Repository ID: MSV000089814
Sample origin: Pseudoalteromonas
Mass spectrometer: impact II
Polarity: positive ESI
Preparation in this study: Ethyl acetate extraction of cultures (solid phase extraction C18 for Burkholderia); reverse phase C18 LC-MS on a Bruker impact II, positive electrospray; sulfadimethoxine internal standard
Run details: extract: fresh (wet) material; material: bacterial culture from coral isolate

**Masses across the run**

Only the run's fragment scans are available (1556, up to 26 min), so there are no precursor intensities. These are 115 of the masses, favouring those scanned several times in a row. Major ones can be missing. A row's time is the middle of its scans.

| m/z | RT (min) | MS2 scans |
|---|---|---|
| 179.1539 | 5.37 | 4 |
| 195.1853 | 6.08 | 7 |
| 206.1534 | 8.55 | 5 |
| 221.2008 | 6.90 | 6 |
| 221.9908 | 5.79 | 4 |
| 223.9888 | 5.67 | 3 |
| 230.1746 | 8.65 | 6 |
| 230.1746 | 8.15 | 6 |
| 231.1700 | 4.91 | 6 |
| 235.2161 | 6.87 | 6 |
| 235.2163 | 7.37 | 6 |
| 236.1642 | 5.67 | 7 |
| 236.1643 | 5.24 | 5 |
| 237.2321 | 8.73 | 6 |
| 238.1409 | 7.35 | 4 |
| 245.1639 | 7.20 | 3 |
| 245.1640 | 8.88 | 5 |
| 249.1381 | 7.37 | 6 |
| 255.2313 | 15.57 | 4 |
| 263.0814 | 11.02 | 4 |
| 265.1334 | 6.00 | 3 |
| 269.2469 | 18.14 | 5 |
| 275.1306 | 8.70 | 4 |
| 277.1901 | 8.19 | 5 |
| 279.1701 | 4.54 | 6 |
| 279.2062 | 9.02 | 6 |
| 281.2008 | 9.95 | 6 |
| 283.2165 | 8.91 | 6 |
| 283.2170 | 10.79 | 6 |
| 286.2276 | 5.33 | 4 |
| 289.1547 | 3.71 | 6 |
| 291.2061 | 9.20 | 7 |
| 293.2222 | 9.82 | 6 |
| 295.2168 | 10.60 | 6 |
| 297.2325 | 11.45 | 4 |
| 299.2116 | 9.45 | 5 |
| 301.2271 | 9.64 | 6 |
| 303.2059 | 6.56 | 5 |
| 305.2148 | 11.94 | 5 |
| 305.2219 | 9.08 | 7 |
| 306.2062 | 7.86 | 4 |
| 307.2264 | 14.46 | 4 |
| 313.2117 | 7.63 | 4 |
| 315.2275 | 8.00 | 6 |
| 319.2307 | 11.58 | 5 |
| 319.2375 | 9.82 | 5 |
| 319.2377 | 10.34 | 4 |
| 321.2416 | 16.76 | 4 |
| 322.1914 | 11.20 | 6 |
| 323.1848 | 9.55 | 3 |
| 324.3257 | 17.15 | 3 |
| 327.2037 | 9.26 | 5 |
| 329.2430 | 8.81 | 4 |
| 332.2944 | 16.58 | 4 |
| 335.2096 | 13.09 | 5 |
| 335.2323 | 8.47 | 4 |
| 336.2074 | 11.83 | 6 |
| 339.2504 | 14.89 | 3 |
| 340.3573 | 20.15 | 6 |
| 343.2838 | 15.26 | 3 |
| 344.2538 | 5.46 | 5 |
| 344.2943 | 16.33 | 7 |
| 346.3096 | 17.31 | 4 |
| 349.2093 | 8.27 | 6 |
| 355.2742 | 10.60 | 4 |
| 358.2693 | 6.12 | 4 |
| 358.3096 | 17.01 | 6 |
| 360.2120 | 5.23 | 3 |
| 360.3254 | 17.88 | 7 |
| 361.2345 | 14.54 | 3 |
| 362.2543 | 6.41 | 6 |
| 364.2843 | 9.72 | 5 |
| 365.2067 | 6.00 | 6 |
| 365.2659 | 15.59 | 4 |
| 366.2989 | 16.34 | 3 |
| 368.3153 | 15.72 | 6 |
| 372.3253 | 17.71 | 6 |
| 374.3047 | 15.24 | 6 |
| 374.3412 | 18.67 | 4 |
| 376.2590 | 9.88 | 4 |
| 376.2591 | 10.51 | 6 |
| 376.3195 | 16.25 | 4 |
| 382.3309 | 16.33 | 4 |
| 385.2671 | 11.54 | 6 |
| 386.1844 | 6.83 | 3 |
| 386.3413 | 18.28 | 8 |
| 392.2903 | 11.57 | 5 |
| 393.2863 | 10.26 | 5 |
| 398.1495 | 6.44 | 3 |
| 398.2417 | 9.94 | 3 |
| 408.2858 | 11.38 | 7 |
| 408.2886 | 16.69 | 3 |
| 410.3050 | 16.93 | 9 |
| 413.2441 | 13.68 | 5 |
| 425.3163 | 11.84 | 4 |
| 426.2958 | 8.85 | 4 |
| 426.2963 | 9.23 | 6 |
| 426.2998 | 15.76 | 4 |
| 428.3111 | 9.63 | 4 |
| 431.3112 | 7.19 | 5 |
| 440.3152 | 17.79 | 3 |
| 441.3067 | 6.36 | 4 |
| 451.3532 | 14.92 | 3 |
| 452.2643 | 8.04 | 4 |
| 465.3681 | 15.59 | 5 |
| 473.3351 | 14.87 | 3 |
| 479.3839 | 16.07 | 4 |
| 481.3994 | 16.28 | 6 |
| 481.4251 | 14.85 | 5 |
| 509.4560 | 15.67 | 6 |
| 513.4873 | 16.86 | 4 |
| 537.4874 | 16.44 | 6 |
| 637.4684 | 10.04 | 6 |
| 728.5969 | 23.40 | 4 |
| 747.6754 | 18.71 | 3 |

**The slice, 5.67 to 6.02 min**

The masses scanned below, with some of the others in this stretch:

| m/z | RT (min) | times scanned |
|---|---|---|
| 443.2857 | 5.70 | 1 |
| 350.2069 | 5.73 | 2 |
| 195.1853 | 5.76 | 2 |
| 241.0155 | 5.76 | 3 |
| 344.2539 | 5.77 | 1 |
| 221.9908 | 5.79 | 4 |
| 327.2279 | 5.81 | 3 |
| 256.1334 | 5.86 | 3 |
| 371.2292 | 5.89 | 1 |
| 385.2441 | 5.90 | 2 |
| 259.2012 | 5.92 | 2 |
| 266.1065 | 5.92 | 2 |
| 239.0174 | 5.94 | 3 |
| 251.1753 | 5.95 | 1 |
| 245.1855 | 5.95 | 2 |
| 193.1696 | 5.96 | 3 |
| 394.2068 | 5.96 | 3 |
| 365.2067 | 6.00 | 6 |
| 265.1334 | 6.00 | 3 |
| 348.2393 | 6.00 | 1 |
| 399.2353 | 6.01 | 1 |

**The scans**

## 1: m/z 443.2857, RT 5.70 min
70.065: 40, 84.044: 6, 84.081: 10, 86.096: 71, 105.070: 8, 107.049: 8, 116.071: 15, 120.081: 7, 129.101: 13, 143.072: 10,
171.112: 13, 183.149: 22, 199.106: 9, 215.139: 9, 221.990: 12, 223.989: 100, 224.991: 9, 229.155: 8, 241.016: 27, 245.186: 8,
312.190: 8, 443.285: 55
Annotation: Ion formula probably C21H39N4O6+. This ion alone may not settle the call.
Assigned peaks: 443.285 = C21H39N4O6+ precursor | 312.190 = C15H26N3O4+ | 245.186 = C12H25N2O3+ | 229.155 = C11H21N2O3+ | 215.139 = C10H19N2O3+ | 183.149 = C10H19N2O+ | 171.112 = C8H15N2O2+ | 129.101 = C6H13N2O+ | 120.081 = C8H10N+ | 116.071 = C5H10NO2+ | 107.049 = C7H7O+ | 105.070 = C8H9+ | 86.096 = C5H12N+ | 84.081 = C5H10N+ | 84.044 = C4H6NO+ | 70.065 = C4H8N+

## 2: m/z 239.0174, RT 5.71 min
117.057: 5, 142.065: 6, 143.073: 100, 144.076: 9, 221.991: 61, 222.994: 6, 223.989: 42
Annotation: Likely formula C10H11BrN2 ([M+H]+, ion C10H12BrN2+). Likely class: Indoles and derivatives.
Assigned peaks: 221.991 = C10H9BrN+ loss of NH3 | 143.073 = C10H9N+•

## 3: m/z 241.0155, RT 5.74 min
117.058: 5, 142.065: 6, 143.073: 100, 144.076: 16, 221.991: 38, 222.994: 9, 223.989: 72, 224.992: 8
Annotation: Likely formula C10H11BrN2 ([M+H]+, ion C10H12BrN2+). What was isolated is the M+2 isotope of that ion.

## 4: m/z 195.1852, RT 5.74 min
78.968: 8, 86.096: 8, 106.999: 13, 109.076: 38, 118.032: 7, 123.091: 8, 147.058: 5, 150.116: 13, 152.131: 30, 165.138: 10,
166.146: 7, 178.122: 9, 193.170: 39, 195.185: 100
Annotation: Ion formula C12H23N2+; adduct and structure open.
Assigned peaks: 195.185 = C12H23N2+ precursor | 165.138 = C10H17N2+ loss of C2H6 | 123.091 = C7H11N2+ loss of C5H12 | 109.076 = C6H9N2+ loss of C6H14 | 86.096 = C5H12N+

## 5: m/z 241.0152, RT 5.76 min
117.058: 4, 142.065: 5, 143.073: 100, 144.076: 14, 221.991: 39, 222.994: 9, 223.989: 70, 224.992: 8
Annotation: Ion formula probably C10H12BrN2+. What was isolated is the M+2 isotope of that ion.

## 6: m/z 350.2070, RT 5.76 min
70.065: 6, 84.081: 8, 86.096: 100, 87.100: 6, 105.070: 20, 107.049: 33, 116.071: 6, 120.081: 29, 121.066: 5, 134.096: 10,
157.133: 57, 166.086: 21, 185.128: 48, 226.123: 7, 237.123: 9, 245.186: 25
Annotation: Likely Ile-Ala-Phe, CCC(C)C(N)C(=O)NC(C)C(=O)NC(Cc1ccccc1)C(=O)O or a close isomer (C18H27N3O4, [M+H]+). Likely class: Polypeptides.
Assigned peaks: 245.186 = C12H25N2O3+ | 237.123 = C12H17N2O3+ | 185.128 = C9H17N2O2+ | 166.086 = C9H12NO2+ | 157.133 = C8H17N2O+ | 134.096 = C9H12N+ | 120.081 = C8H10N+ | 116.071 = C5H10NO2+ | 107.049 = C7H7O+ | 105.070 = C8H9+ | 86.096 = C5H12N+ | 84.081 = C5H10N+ | 70.065 = C4H8N+

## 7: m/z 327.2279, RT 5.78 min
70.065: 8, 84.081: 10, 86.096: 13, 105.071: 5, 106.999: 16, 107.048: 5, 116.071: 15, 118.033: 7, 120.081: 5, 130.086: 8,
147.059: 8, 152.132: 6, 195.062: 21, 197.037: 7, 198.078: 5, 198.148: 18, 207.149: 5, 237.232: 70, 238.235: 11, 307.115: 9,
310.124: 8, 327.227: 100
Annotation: Ion formula C17H31N2O4+; adduct and structure open. This ion alone may not settle the call.
Assigned peaks: 327.227 = C17H31N2O4+ precursor | 237.232 = C15H29N2+ loss of C2H2O4 | 207.149 = C12H19N2O+ | 198.148 = C11H20NO2+ | 130.086 = C6H12NO2+ | 120.081 = C8H10N+ | 116.071 = C5H10NO2+ | 107.048 = C7H7O+ | 105.071 = C8H9+ | 86.096 = C5H12N+ | 84.081 = C5H10N+ | 70.065 = C4H8N+

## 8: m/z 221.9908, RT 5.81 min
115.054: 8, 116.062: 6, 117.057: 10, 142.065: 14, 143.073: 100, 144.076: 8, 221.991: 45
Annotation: Likely formula C10H8BrN ([M+H]+, ion C10H9BrN+).
Assigned peaks: 221.991 = C10H9BrN+ precursor | 143.073 = C10H9N+• | 142.065 = C10H8N+ loss of HBr | 115.054 = C9H7+

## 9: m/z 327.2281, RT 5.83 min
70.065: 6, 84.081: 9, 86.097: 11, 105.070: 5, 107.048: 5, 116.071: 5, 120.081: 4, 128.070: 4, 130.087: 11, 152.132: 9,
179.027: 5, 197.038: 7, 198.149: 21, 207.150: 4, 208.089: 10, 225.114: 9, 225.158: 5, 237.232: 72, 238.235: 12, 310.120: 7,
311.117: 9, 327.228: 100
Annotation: Ion formula probably C17H31N2O4+. This ion alone may not settle the call.
Assigned peaks: 327.228 = C17H31N2O4+ precursor | 237.232 = C15H29N2+ loss of C2H2O4 | 207.150 = C12H19N2O+ | 198.149 = C11H20NO2+ | 130.087 = C6H12NO2+ | 128.070 = C6H10NO2+ | 120.081 = C8H10N+ | 116.071 = C5H10NO2+ | 107.048 = C7H7O+ | 105.070 = C8H9+ | 86.097 = C5H12N+ | 84.081 = C5H10N+ | 70.065 = C4H8N+

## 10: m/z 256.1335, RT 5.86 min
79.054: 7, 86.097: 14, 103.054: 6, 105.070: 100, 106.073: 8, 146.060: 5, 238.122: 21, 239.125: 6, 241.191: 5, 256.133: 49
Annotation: Likely formula C16H17NO2 ([M+H]+, ion C16H18NO2+).
Candidates for C16H17NO2 [M+H]+, with the chance of each: 0.09 O=C(CNCCc1ccccc1)c1ccc(O)cc1 (in silico) | 0.05 1-(3-hydroxyphenyl)-2-(2-phenylethylamino)ethanone, O=C(CNCCc1ccccc1)c1cccc(O)c1 | 0.86 other
Assigned peaks: 256.133 = C16H18NO2+ precursor | 238.122 = C16H16NO+ loss of H2O | 146.060 = C9H8NO+ | 105.070 = C8H9+ | 103.054 = C8H7+ | 86.097 = C5H12N+ | 79.054 = C6H7+

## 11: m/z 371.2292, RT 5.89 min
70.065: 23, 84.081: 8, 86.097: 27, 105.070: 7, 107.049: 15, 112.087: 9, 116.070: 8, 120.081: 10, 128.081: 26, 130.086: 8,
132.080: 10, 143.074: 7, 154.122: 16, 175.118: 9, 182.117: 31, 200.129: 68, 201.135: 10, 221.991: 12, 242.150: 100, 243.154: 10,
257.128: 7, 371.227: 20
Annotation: Low-mass fragments fit 132.080 C9H10N+, 130.086 C6H12NO2+, 120.081 C8H10N+, 116.070 C5H10NO2+, 112.087 C5H10N3+, 105.070 C8H9+, 86.097 C5H12N+, 84.081 C5H10N+, 70.065 C4H8N+. Commonly read as 86.097 (leucine or isoleucine immonium), 70.065 (proline immonium), though other structures fit.

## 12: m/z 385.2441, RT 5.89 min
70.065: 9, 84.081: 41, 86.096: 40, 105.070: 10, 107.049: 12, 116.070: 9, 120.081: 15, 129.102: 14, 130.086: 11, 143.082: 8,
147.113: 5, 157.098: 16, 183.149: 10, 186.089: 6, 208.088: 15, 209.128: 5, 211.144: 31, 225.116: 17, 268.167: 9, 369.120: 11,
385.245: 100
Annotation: Ion formula probably C18H33N4O5+.
Assigned peaks: 385.245 = C18H33N4O5+ precursor | 211.144 = C11H19N2O2+ | 209.128 = C11H17N2O2+ | 208.088 = C15H12O+• | 183.149 = C10H19N2O+ | 157.098 = C7H13N2O2+ | 147.113 = C6H15N2O2+ | 143.082 = C6H11N2O2+ | 130.086 = C6H12NO2+ | 129.102 = C6H13N2O+ | 120.081 = C8H10N+ | 116.070 = C5H10NO2+ | 107.049 = C7H7O+ | 105.070 = C8H9+ | 86.096 = C5H12N+ | 84.081 = C5H10N+ | 70.065 = C4H8N+

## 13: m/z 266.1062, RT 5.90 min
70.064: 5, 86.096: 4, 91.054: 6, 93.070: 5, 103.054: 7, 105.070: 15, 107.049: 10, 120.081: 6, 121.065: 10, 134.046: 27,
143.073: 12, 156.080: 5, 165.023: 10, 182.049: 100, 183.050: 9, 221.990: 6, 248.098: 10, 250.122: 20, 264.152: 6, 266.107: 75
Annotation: Tentatively CSc1nc(NCC=C(C)CO)c2[nH]cnc2n1 (C11H15N5OS, [M+H]+). Likely class: Imidazopyrimidines.
Candidates for C11H15N5OS [M+H]+, with the chance of each: 0.68 CSc1nc(NCC=C(C)CO)c2[nH]cnc2n1 | 0.32 other
Assigned peaks: 266.107 = C11H16N5OS+ precursor | 182.049 = C6H8N5S+ loss of C5H8O | 165.023 = C6H5N4S+ | 134.046 = C5H4N5+ | 121.065 = C8H9O+ | 120.081 = C8H10N+ | 107.049 = C7H7O+ | 105.070 = C8H9+ | 103.054 = C8H7+ | 93.070 = C7H9+ | 91.054 = C7H7+ | 86.096 = C5H12N+ | 70.064 = C4H8N+

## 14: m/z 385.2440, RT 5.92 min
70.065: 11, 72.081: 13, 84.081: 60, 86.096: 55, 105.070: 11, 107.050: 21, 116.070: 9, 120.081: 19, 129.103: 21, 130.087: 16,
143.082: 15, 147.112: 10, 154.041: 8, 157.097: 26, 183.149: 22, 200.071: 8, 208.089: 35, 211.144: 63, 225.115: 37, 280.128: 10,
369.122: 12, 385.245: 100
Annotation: Ion formula probably C18H33N4O5+.
Assigned peaks: 385.245 = C18H33N4O5+ precursor | 225.115 = C15H15NO+• | 211.144 = C11H19N2O2+ | 208.089 = C15H12O+• | 183.149 = C10H19N2O+ | 157.097 = C7H13N2O2+ | 154.041 = C11H6O+• | 147.112 = C6H15N2O2+ | 143.082 = C6H11N2O2+ | 130.087 = C6H12NO2+ | 129.103 = C6H13N2O+ | 120.081 = C8H10N+ | 116.070 = C5H10NO2+ | 107.050 = C7H7O+ | 105.070 = C8H9+ | 86.096 = C5H12N+ | 84.081 = C5H10N+ | 72.081 = C4H10N+ | 70.065 = C4H8N+

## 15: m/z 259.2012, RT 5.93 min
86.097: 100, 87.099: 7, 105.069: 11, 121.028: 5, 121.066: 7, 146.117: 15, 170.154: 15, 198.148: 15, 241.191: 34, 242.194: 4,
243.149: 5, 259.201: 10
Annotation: Likely formula C13H26N2O3 ([M+H]+, ion C13H27N2O3+). Likely class: Carboxylic acids and derivatives.
Assigned peaks: 259.201 = C13H27N2O3+ precursor | 241.191 = C13H25N2O2+ loss of H2O | 198.148 = C11H20NO2+ loss of C2H7NO | 170.154 = C10H20NO+ loss of C3H7NO2 | 146.117 = C7H16NO2+ | 121.066 = C8H9O+ | 121.028 = C7H5O2+ | 105.069 = C8H9+ | 86.097 = C5H12N+

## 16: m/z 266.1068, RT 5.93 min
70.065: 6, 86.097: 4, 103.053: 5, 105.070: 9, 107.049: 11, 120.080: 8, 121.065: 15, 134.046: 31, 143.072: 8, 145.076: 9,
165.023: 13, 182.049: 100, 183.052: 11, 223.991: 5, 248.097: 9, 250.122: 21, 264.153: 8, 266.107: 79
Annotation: Tentatively CSc1nc(NCC=C(C)CO)c2[nH]cnc2n1 (C11H15N5OS, [M+H]+). Likely class: Imidazopyrimidines.
Candidates for C11H15N5OS [M+H]+, with the chance of each: 0.69 CSc1nc(NCC=C(C)CO)c2[nH]cnc2n1 | 0.31 other
Assigned peaks: 266.107 = C11H16N5OS+ precursor | 248.097 = C11H14N5S+ loss of H2O | 182.049 = C6H8N5S+ loss of C5H8O | 165.023 = C6H5N4S+ | 145.076 = C9H9N2+ | 134.046 = C5H4N5+ | 121.065 = C8H9O+ | 120.080 = C8H10N+ | 107.049 = C7H7O+ | 105.070 = C8H9+ | 103.053 = C8H7+ | 86.097 = C5H12N+ | 70.065 = C4H8N+

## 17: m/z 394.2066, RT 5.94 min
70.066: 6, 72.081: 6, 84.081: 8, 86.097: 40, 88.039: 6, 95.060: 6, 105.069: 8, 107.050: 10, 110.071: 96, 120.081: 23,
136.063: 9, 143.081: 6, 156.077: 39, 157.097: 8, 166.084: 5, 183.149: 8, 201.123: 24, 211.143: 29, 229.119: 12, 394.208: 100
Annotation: Low-mass fragments fit 157.097 C7H13N2O2+, 156.077 C6H10N3O2+, 143.081 C6H11N2O2+, 120.081 C8H10N+, 110.071 C5H8N3+, 107.050 C7H7O+, 105.069 C8H9+, 95.060 C5H7N2+, 88.039 C3H6NO2+, 86.097 C5H12N+, 84.081 C5H10N+, 72.081 C4H10N+. Commonly read as 120.081 (phenylalanine immonium), 110.071 (histidine immonium), 86.097 (leucine or isoleucine immonium), though other structures fit.

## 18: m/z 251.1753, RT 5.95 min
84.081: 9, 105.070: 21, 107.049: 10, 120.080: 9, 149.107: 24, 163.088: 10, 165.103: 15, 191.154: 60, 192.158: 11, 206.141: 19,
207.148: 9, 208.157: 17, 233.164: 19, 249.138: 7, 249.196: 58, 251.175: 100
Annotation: Ion formula C14H23N2O2+; adduct and structure open.
Assigned peaks: 251.175 = C14H23N2O2+ precursor | 233.164 = C14H21N2O+ loss of H2O | 208.157 = C12H20N2O+• | 207.148 = C12H19N2O+ loss of C2H4O | 206.141 = C12H18N2O+• | 191.154 = C12H19N2+ loss of C2H4O2 | 165.103 = C9H13N2O+ loss of C5H10O | 149.107 = C9H13N2+ | 120.080 = C8H10N+ | 107.049 = C7H7O+ | 105.070 = C8H9+ | 84.081 = C5H10N+

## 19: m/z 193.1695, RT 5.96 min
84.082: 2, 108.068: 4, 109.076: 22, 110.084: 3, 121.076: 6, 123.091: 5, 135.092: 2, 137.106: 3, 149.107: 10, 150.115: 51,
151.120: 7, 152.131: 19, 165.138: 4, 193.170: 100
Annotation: Ion formula C12H21N2+; adduct and structure open.
Assigned peaks: 193.170 = C12H21N2+ precursor | 165.138 = C10H17N2+ loss of C2H4 | 150.115 = C9H14N2+• | 149.107 = C9H13N2+ loss of C3H8 | 137.106 = C8H13N2+ loss of C4H8 | 135.092 = C8H11N2+ loss of C4H10 | 123.091 = C7H11N2+ loss of C5H10 | 121.076 = C7H9N2+ loss of C5H12 | 109.076 = C6H9N2+ loss of C6H12 | 84.082 = C5H10N+

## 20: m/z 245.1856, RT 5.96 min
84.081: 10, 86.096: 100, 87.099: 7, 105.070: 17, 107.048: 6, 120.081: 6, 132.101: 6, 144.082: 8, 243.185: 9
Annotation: Likely H-Ile-Leu-OH, CCC(C)C(N)C(=O)NC(CC(C)C)C(=O)O or a close isomer (C12H24N2O3, [M+H]+). Likely class: Carboxylic acids and derivatives.
Assigned peaks: 120.081 = C8H10N+ | 107.048 = C7H7O+ | 105.070 = C8H9+ | 86.096 = C5H12N+ | 84.081 = C5H10N+

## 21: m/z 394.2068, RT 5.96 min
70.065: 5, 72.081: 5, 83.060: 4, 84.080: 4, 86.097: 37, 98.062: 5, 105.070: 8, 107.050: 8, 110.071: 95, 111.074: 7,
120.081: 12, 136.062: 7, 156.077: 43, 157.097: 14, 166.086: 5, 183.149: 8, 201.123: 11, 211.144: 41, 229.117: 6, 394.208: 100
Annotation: Low-mass fragments fit 157.097 C7H13N2O2+, 156.077 C6H10N3O2+, 120.081 C8H10N+, 110.071 C5H8N3+, 105.070 C8H9+, 86.097 C5H12N+, 72.081 C4H10N+, 70.065 C4H8N+. Commonly read as 110.071 (histidine immonium), 86.097 (leucine or isoleucine immonium), though other structures fit.

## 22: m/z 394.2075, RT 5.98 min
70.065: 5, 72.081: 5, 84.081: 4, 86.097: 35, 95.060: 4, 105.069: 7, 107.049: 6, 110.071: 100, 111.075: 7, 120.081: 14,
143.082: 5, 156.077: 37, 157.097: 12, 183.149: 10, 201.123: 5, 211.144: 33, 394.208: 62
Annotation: Low-mass fragments fit 157.097 C7H13N2O2+, 156.077 C6H10N3O2+, 120.081 C8H10N+, 110.071 C5H8N3+, 107.049 C7H7O+, 105.069 C8H9+, 86.097 C5H12N+. Commonly read as 110.071 (histidine immonium), 86.097 (leucine or isoleucine immonium), though other structures fit. Formula candidates: C18H28N5O5+, score 0.13.

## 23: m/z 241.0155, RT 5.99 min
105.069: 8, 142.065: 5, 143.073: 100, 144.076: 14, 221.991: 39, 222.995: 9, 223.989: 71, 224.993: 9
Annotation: Likely formula C10H11BrN2 ([M+H]+, ion C10H12BrN2+). What was isolated is the M+2 isotope of that ion.

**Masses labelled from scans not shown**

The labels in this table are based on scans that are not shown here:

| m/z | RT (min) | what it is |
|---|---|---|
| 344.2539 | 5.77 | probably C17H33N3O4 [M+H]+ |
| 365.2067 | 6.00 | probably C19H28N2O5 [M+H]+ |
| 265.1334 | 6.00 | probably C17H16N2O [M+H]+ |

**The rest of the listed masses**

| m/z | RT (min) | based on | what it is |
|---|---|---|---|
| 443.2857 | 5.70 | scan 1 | tentatively C21H39N4O6+ |
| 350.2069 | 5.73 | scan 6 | likely Ile-Ala-Phe or an isomer, C18H27N3O4 [M+H]+ |
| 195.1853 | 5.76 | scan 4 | C12H23N2+ |
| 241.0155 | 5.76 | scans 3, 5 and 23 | perhaps an isotope peak of C10H12BrN2+ |
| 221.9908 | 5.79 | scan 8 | probably C10H8BrN [M+H]+ |
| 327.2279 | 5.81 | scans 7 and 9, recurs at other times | probably C17H31N2O4+ (perhaps background, or a peak's tail) |
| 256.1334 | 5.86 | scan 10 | probably C16H17NO2 [M+H]+ |
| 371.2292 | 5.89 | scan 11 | unknown |
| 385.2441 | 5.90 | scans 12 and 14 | tentatively C18H33N4O5+ |
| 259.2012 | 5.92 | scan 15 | probably C13H26N2O3 [M+H]+ |
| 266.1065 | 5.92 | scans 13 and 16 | tentatively CSc1nc(NCC=C(C)CO)c2[nH]cnc2n1, C11H15N5OS [M+H]+ |
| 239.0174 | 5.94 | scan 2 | probably C10H11BrN2 [M+H]+ |
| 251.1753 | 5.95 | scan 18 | C14H23N2O2+ |
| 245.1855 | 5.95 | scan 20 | likely H-Ile-Leu-OH or an isomer, C12H24N2O3 [M+H]+ |
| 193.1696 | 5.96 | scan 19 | C12H21N2+ |
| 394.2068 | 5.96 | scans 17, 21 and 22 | unknown |
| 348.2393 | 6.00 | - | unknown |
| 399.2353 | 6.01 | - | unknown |